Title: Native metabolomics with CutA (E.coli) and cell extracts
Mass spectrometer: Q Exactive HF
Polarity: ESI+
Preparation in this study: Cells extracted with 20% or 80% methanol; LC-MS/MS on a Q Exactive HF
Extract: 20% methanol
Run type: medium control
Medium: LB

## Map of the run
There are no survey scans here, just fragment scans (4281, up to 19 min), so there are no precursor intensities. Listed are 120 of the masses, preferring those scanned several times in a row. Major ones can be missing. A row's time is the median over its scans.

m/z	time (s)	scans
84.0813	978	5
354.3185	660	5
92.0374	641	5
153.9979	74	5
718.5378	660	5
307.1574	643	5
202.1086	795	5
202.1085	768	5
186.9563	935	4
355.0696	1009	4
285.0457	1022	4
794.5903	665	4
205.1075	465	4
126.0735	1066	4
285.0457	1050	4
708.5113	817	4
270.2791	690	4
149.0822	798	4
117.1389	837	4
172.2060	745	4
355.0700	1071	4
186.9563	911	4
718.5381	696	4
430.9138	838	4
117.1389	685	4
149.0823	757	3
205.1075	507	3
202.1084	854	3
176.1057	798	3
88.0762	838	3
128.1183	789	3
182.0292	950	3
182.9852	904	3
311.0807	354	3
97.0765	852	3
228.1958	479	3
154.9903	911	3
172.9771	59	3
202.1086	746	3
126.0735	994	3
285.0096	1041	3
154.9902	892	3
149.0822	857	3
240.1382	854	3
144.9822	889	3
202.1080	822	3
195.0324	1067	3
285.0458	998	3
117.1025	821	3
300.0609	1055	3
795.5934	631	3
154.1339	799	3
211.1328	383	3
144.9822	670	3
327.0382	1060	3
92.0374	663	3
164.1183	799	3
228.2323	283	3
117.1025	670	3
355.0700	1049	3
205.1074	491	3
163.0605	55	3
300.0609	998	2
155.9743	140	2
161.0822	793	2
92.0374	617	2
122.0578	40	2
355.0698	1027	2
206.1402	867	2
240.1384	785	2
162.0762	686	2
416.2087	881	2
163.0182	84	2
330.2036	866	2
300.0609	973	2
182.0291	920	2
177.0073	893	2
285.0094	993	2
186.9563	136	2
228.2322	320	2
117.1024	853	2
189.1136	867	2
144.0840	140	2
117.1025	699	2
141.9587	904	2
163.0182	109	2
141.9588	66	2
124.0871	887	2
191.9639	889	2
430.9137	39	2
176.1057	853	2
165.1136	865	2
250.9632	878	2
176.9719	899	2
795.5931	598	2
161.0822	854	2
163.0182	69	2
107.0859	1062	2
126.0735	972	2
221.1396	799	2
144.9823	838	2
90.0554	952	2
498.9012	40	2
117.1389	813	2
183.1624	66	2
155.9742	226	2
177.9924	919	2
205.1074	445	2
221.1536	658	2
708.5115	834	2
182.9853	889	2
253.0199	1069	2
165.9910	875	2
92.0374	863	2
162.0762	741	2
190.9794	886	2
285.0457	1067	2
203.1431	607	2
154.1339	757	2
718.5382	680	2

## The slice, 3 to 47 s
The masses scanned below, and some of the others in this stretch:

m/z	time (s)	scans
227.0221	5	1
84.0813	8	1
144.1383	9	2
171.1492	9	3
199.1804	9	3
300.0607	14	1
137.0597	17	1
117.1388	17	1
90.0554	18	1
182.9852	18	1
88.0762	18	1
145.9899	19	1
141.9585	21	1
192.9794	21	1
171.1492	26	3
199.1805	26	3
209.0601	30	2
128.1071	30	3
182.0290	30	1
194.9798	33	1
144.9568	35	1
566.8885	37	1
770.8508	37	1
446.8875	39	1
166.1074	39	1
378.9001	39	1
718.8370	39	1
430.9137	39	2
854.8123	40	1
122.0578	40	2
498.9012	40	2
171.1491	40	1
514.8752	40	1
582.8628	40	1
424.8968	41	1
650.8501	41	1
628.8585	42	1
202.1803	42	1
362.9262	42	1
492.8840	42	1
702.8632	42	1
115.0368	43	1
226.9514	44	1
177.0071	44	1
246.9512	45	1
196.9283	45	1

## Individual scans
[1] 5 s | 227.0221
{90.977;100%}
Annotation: Reads as inorganic or metal-containing ion.

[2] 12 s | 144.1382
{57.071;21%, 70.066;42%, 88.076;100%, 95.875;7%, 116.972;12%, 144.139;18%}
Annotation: Likely formula C8H17NO ([M+H]+, ion C8H18NO+).
Peak formulas, by exact mass: 144.139 = C8H18NO+ (precursor); 88.076 = C4H10NO+ loss of C4H8; 70.066 = C4H8N+ loss of C4H10O; 57.071 = C4H9+ loss of C4H9NO

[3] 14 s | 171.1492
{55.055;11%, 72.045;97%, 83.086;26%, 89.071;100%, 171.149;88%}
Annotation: Likely formula C9H18N2O ([M+H]+, ion C9H19N2O+).
Peak formulas, by exact mass: 171.149 = C9H19N2O+ (precursor); 89.071 = C3H9N2O+ loss of C6H10; 83.086 = C6H11+ loss of C3H8N2O; 72.045 = C3H6NO+ loss of C6H13N; 55.055 = C4H7+
Chance of each structure for C9H18N2O [M+H]+: 3-Cyclohexyl-1,1-dimethylurea, CN(C)C(=O)NC1CCCCC1 (0.28); something else (0.72)

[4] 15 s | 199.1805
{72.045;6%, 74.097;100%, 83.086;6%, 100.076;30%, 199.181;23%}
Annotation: Likely formula C11H22N2O ([M+H]+, ion C11H23N2O+). Class: Organic carbonic acids and derivatives.
Peak formulas, by exact mass: 199.181 = C11H23N2O+ (precursor); 100.076 = C5H10NO+ loss of C6H13N; 83.086 = C6H11+; 74.097 = C4H12N+; 72.045 = C3H6NO+
Chance of each structure for C11H22N2O [M+H]+: 3-cyclohexyl-1,1-diethylurea, CCN(CC)C(=O)NC1CCCCC1 (0.20); something else (0.80)

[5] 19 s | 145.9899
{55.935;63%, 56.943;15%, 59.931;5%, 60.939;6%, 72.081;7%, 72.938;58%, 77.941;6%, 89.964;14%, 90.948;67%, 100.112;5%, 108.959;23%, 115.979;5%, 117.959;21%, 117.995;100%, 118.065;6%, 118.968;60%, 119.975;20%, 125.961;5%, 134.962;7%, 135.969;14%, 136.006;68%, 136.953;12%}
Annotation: Reads as inorganic or metal-containing ion.

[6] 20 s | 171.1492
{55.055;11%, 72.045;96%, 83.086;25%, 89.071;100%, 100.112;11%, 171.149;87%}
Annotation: Likely formula C9H18N2O ([M+H]+, ion C9H19N2O+).
Peak formulas, by exact mass: 171.149 = C9H19N2O+ (precursor); 100.112 = C6H14N+ loss of C3H5NO; 89.071 = C3H9N2O+ loss of C6H10; 83.086 = C6H11+ loss of C3H8N2O; 72.045 = C3H6NO+ loss of C6H13N; 55.055 = C4H7+
Chance of each structure for C9H18N2O [M+H]+: 3-Cyclohexyl-1,1-dimethylurea, CN(C)C(=O)NC1CCCCC1 (0.28); something else (0.72)

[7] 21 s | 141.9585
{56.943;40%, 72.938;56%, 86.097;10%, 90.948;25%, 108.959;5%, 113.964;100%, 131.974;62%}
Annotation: Reads as inorganic or metal-containing ion.

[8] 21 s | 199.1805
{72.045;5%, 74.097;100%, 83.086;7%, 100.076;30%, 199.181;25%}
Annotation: Likely formula C11H22N2O ([M+H]+, ion C11H23N2O+). Class: Organic carbonic acids and derivatives.
Peak formulas, by exact mass: 199.181 = C11H23N2O+ (precursor); 100.076 = C5H10NO+ loss of C6H13N; 83.086 = C6H11+; 74.097 = C4H12N+; 72.045 = C3H6NO+
Chance of each structure for C11H22N2O [M+H]+: 3-cyclohexyl-1,1-diethylurea, CCN(CC)C(=O)NC1CCCCC1 (0.20); something else (0.80)

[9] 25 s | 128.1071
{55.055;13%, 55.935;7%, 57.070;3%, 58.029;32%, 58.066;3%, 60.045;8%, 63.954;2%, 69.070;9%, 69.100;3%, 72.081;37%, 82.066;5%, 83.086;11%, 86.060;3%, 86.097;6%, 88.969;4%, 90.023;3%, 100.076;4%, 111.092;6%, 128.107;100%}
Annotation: Composition C7H14NO+; not identified further.
Peak formulas, by exact mass: 128.107 = C7H14NO+ (precursor); 100.076 = C5H10NO+ loss of C2H4; 86.097 = C5H12N+ loss of C2H2O; 86.060 = C4H8NO+ loss of C3H6; 83.086 = C6H11+ loss of CH3NO; 82.066 = C5H8N+ loss of C2H6O; 72.081 = C4H10N+ loss of C3H4O; 69.070 = C5H9+ loss of C2H5NO; 60.045 = C2H6NO+ loss of C5H8; 58.066 = C3H8N+ loss of C4H6O; 58.029 = C2H4NO+ loss of C5H10; 57.070 = C4H9+ loss of C3H5NO; 55.055 = C4H7+ loss of C3H7NO

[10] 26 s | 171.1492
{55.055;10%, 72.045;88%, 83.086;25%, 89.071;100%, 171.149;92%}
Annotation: Likely formula C9H18N2O ([M+H]+, ion C9H19N2O+).
Peak formulas, by exact mass: 171.149 = C9H19N2O+ (precursor); 89.071 = C3H9N2O+ loss of C6H10; 83.086 = C6H11+ loss of C3H8N2O; 72.045 = C3H6NO+ loss of C6H13N; 55.055 = C4H7+
Chance of each structure for C9H18N2O [M+H]+: 3-Cyclohexyl-1,1-dimethylurea, CN(C)C(=O)NC1CCCCC1 (0.28); something else (0.72)

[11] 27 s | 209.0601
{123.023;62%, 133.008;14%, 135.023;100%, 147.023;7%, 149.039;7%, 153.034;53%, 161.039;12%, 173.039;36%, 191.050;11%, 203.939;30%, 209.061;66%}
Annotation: Formula only (level 4): ion C14H9O2+; adduct uncertain.

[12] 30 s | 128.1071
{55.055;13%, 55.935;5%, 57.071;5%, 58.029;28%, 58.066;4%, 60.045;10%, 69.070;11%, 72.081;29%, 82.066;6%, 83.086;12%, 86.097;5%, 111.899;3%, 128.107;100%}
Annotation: Composition C7H14NO+; not identified further.
Peak formulas, by exact mass: 128.107 = C7H14NO+ (precursor); 86.097 = C5H12N+ loss of C2H2O; 83.086 = C6H11+ loss of CH3NO; 82.066 = C5H8N+ loss of C2H6O; 72.081 = C4H10N+ loss of C3H4O; 69.070 = C5H9+ loss of C2H5NO; 60.045 = C2H6NO+ loss of C5H8; 58.066 = C3H8N+ loss of C4H6O; 58.029 = C2H4NO+ loss of C5H10; 57.071 = C4H9+ loss of C3H5NO; 55.055 = C4H7+ loss of C3H7NO

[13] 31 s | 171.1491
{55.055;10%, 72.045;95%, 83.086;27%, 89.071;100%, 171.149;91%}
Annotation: Likely formula C9H18N2O ([M+H]+, ion C9H19N2O+).
Peak formulas, by exact mass: 171.149 = C9H19N2O+ (precursor); 89.071 = C3H9N2O+ loss of C6H10; 83.086 = C6H11+ loss of C3H8N2O; 72.045 = C3H6NO+ loss of C6H13N; 55.055 = C4H7+
Chance of each structure for C9H18N2O [M+H]+: 3-Cyclohexyl-1,1-dimethylurea, CN(C)C(=O)NC1CCCCC1 (0.28); something else (0.72)

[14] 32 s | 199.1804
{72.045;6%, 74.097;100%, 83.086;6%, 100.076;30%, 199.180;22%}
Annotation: Likely formula C11H22N2O ([M+H]+, ion C11H23N2O+). Class: Organic carbonic acids and derivatives.
Peak formulas, by exact mass: 199.180 = C11H23N2O+ (precursor); 100.076 = C5H10NO+ loss of C6H13N; 83.086 = C6H11+; 74.097 = C4H12N+; 72.045 = C3H6NO+
Chance of each structure for C11H22N2O [M+H]+: 3-cyclohexyl-1,1-diethylurea, CCN(CC)C(=O)NC1CCCCC1 (0.20); something else (0.80)

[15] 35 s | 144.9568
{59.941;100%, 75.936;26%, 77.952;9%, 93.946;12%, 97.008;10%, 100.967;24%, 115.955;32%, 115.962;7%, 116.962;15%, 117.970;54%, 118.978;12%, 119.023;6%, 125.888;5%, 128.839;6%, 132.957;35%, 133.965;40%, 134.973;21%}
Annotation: Reads as inorganic or metal-containing ion.

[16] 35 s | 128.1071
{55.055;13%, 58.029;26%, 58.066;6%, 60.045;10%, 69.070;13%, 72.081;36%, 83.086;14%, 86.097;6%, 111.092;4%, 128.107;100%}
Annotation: Composition C7H14NO+; not identified further.
Peak formulas, by exact mass: 128.107 = C7H14NO+ (precursor); 86.097 = C5H12N+ loss of C2H2O; 83.086 = C6H11+ loss of CH3NO; 72.081 = C4H10N+ loss of C3H4O; 69.070 = C5H9+ loss of C2H5NO; 60.045 = C2H6NO+ loss of C5H8; 58.066 = C3H8N+ loss of C4H6O; 58.029 = C2H4NO+ loss of C5H10; 55.055 = C4H7+ loss of C3H7NO

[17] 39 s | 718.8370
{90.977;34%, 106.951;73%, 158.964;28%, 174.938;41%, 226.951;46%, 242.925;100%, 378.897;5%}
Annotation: Reads as salt cluster ion (C10H10O20Na10K+).

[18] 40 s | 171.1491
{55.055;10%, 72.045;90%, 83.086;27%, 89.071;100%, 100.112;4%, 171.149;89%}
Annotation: Likely formula C9H18N2O ([M+H]+, ion C9H19N2O+).
Peak formulas, by exact mass: 171.149 = C9H19N2O+ (precursor); 100.112 = C6H14N+ loss of C3H5NO; 89.071 = C3H9N2O+ loss of C6H10; 83.086 = C6H11+ loss of C3H8N2O; 72.045 = C3H6NO+ loss of C6H13N; 55.055 = C4H7+
Chance of each structure for C9H18N2O [M+H]+: 3-Cyclohexyl-1,1-dimethylurea, CN(C)C(=O)NC1CCCCC1 (0.28); something else (0.72)

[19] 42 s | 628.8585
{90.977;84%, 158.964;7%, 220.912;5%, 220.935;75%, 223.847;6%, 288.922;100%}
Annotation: Reads as inorganic or metal-containing ion.

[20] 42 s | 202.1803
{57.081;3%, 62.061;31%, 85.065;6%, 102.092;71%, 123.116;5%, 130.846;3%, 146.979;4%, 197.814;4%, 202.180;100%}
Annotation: [M+H]+ of C11H23NO2; a weak lead is 4-Hydroxy-1-(2-hydroxyethyl)-2,2,6,6-tetramethylpiperidine, CC1(C)CC(O)CC(C)(C)N1CCO or something close to it. Class: Piperidines.
Peak formulas, by exact mass: 202.180 = C11H24NO2+ (precursor); 123.116 = C9H15+; 102.092 = C5H12NO+; 85.065 = C5H9O+; 62.061 = C2H8NO+
Chance of each structure for C11H23NO2 [M+H]+: 4-Hydroxy-1-(2-hydroxyethyl)-2,2,6,6-tetramethylpiperidine, CC1(C)CC(O)CC(C)(C)N1CCO (0.39); 1-(2-hydroxyethyl)-2,2,5,6-tetramethylpiperidin-4-ol, CC1C(O)CC(C)(C)N(CCO)C1C (0.04); 1-(2-hydroxyethyl)-2,2,5,5-tetramethylpiperidin-4-ol, CC1(C)CN(CCO)C(C)(C)CC1O (0.04); something else (0.53)

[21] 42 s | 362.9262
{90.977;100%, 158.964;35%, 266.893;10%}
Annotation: Reads as salt cluster ion.

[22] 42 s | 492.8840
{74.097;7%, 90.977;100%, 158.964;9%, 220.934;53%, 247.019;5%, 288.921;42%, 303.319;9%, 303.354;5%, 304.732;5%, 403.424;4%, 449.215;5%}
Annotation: Reads as inorganic or metal-containing ion.

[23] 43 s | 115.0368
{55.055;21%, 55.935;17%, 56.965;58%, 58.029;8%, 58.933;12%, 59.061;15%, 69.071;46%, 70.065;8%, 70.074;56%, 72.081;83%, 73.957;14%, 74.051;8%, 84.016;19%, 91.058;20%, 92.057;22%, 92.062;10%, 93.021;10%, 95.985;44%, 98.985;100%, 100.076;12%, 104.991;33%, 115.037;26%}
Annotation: Fragments with one fitting formula: 58.029 C2H4NO+. No confident formula. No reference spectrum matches.

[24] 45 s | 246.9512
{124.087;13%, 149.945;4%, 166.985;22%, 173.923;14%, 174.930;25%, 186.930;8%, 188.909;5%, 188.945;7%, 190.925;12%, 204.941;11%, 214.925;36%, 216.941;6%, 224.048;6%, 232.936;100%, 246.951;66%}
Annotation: Reads as inorganic or metal-containing ion.

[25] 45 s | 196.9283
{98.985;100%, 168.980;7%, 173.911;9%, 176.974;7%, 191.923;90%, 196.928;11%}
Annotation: Reads as inorganic or metal-containing ion.

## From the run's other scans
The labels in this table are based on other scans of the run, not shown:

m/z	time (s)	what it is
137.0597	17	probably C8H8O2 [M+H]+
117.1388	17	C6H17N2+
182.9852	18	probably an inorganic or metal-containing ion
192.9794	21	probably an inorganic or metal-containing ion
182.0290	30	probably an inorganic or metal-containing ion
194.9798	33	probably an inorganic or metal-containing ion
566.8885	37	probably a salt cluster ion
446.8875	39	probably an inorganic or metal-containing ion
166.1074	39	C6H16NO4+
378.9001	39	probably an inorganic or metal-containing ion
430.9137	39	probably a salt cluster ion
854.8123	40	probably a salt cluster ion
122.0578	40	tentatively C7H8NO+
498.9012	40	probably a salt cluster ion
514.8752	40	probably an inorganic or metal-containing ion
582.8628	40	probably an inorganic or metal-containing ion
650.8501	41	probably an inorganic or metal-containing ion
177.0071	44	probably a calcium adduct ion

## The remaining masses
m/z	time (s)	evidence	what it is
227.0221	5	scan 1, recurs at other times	probably an inorganic or metal-containing ion (perhaps background, or a peak's tail)
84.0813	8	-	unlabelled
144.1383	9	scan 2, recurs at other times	probably C8H17NO [M+H]+ (perhaps background, or a peak's tail)
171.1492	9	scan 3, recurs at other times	probably C9H18N2O [M+H]+ (perhaps background, or a peak's tail)
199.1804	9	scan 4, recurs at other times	probably C11H22N2O [M+H]+ (perhaps background, or a peak's tail)
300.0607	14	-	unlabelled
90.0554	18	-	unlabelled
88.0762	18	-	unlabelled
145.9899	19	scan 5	probably an inorganic or metal-containing ion
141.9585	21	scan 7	probably an inorganic or metal-containing ion
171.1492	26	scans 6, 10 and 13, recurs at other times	probably C9H18N2O [M+H]+ (perhaps background, or a peak's tail)
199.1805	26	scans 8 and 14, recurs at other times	probably C11H22N2O [M+H]+ (perhaps background, or a peak's tail)
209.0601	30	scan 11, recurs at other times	C14H9O2+ (perhaps background, or a peak's tail)
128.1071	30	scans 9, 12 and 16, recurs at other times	C7H14NO+ (perhaps background, or a peak's tail)
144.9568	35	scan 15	probably an inorganic or metal-containing ion
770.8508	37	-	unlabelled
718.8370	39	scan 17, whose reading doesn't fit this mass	unlabelled
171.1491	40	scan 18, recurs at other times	probably C9H18N2O [M+H]+ (perhaps background, or a peak's tail)
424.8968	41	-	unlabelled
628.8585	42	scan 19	probably an inorganic or metal-containing ion
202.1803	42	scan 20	tentatively 4-Hydroxy-1-(2-hydroxyethyl)-2,2,6,6-tetramethylpiperidine or an isomer, C11H23NO2 [M+H]+, usually a lab contaminant
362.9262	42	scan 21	probably a salt cluster ion
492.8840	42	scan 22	probably an inorganic or metal-containing ion
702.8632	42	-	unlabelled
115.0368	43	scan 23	unlabelled
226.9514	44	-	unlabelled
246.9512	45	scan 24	probably an inorganic or metal-containing ion
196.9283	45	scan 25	probably an inorganic or metal-containing ion